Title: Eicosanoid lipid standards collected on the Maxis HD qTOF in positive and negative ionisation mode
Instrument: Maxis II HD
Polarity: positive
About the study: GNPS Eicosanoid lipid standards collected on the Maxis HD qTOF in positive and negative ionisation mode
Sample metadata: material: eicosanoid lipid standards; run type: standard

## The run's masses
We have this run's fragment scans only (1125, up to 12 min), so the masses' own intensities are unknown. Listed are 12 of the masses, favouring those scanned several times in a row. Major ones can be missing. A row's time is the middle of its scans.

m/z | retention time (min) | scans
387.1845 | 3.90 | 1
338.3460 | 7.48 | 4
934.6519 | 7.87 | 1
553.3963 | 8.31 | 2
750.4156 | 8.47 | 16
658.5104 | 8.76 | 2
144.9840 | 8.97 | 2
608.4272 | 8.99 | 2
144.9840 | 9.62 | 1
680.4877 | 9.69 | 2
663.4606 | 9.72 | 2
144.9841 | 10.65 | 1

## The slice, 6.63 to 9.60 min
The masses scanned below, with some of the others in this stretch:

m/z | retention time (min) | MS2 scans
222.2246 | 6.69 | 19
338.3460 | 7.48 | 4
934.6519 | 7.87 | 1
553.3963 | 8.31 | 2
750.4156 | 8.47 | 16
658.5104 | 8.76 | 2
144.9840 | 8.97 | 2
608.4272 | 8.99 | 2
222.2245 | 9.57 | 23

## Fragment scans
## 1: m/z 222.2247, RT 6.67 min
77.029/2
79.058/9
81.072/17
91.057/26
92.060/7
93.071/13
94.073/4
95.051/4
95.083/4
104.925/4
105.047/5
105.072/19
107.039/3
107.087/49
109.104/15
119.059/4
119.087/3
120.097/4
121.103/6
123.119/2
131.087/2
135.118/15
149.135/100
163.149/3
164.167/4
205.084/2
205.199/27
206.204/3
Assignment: Best ion formula, uncertain: C15H28N+. This scan alone may not settle the call. Estimated probability 0.89.
Annotated peaks:
m/z 81.072 C6H9+
m/z 93.071 C7H9+
m/z 105.072 C8H9+
m/z 107.087 C8H11+
m/z 121.103 C9H13+
m/z 135.118 C10H15+ loss of C5H13N
m/z 149.135 C11H17+ loss of C4H11N

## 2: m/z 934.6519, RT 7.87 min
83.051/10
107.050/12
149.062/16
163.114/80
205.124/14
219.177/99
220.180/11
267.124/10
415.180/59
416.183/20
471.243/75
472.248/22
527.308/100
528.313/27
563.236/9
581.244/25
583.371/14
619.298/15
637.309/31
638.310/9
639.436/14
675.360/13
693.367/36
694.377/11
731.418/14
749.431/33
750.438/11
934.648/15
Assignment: Likely CC(C)(C)c1cc(CCC(=O)OCC(CO)(COC(=O)CCc2cc(C(C)(C)C)c(O)c(C(C)(C)C)c2)COC(=O)CCc2cc(C(C)(C)C)c(O)c(C(C)(C)C)c2)cc(C(C)(C)C)c1O (C56H84O10, [M+NH4]+). Estimated probability 0.74.
Annotated peaks:
m/z 83.051 C5H7O+
m/z 107.050 C7H7O+ hydroxybenzyl
m/z 163.114 C11H15O+
m/z 205.124 C13H17O2+
m/z 219.177 C15H23O+ (*Cc1cc(C(C)(C)C)c(O)c(C(C)(C)C)c1)
m/z 267.124 C14H19O5+
m/z 415.180 C23H27O7+
m/z 471.243 C27H35O7+
m/z 527.308 C31H43O7+
m/z 581.244 C32H37O10+
m/z 583.371 C35H51O7+
m/z 637.309 C36H45O10+
m/z 693.367 C40H53O10+
m/z 749.431 C44H61O10+
m/z 934.648 C56H88NO10+ (precursor)
Chance of each structure for C56H84O10 [M+NH4]+:
CC(C)(C)c1cc(CCC(=O)OCC(CO)(COC(=O)CCc2cc(C(C)(C)C)c(O)c(C(C)(C)C)c2)COC(=O)CCc2cc(C(C)(C)C)c(O)c(C(C)(C)C)c2)cc(C(C)(C)C)c1O: 74%
none of these: 26%

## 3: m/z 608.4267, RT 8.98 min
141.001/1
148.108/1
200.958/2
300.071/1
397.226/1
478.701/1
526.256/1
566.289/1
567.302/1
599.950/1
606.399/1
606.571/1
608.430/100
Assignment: Best ion formula, uncertain: C36H60NNaO3P+. This ion alone may not settle the call.

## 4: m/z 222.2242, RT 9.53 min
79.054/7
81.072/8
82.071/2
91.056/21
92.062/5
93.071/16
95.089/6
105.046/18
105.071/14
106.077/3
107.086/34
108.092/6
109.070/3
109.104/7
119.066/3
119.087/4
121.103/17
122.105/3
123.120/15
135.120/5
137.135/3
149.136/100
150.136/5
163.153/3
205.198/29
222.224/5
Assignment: The ion is C15H28N+. Some main peaks are unassigned, so the spectrum may be mixed.

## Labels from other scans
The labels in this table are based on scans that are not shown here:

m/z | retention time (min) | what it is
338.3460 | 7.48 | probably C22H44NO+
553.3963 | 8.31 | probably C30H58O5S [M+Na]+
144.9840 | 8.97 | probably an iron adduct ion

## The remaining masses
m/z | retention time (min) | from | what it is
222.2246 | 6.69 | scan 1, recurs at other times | tentatively C15H28N+ (perhaps background, or a peak's tail)
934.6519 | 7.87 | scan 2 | likely CC(C)(C)c1cc(CCC(=O)OCC(CO)(COC(=O)CCc2cc(C(C)(C)C)c(O)c(C(C)(C)C)c2)COC(=O)CCc2cc(C(C)(C)C)c(O)c(C(C)(C)C)c2)cc(C(C)(C)C)c1O, C56H84O10 [M+NH4]+, usually a lab contaminant
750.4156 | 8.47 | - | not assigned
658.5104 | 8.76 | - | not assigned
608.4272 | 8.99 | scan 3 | tentatively C36H60NNaO3P+
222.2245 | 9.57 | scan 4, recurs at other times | probably C15H28N+ (the spectrum may be mixed) (perhaps background, or a peak's tail)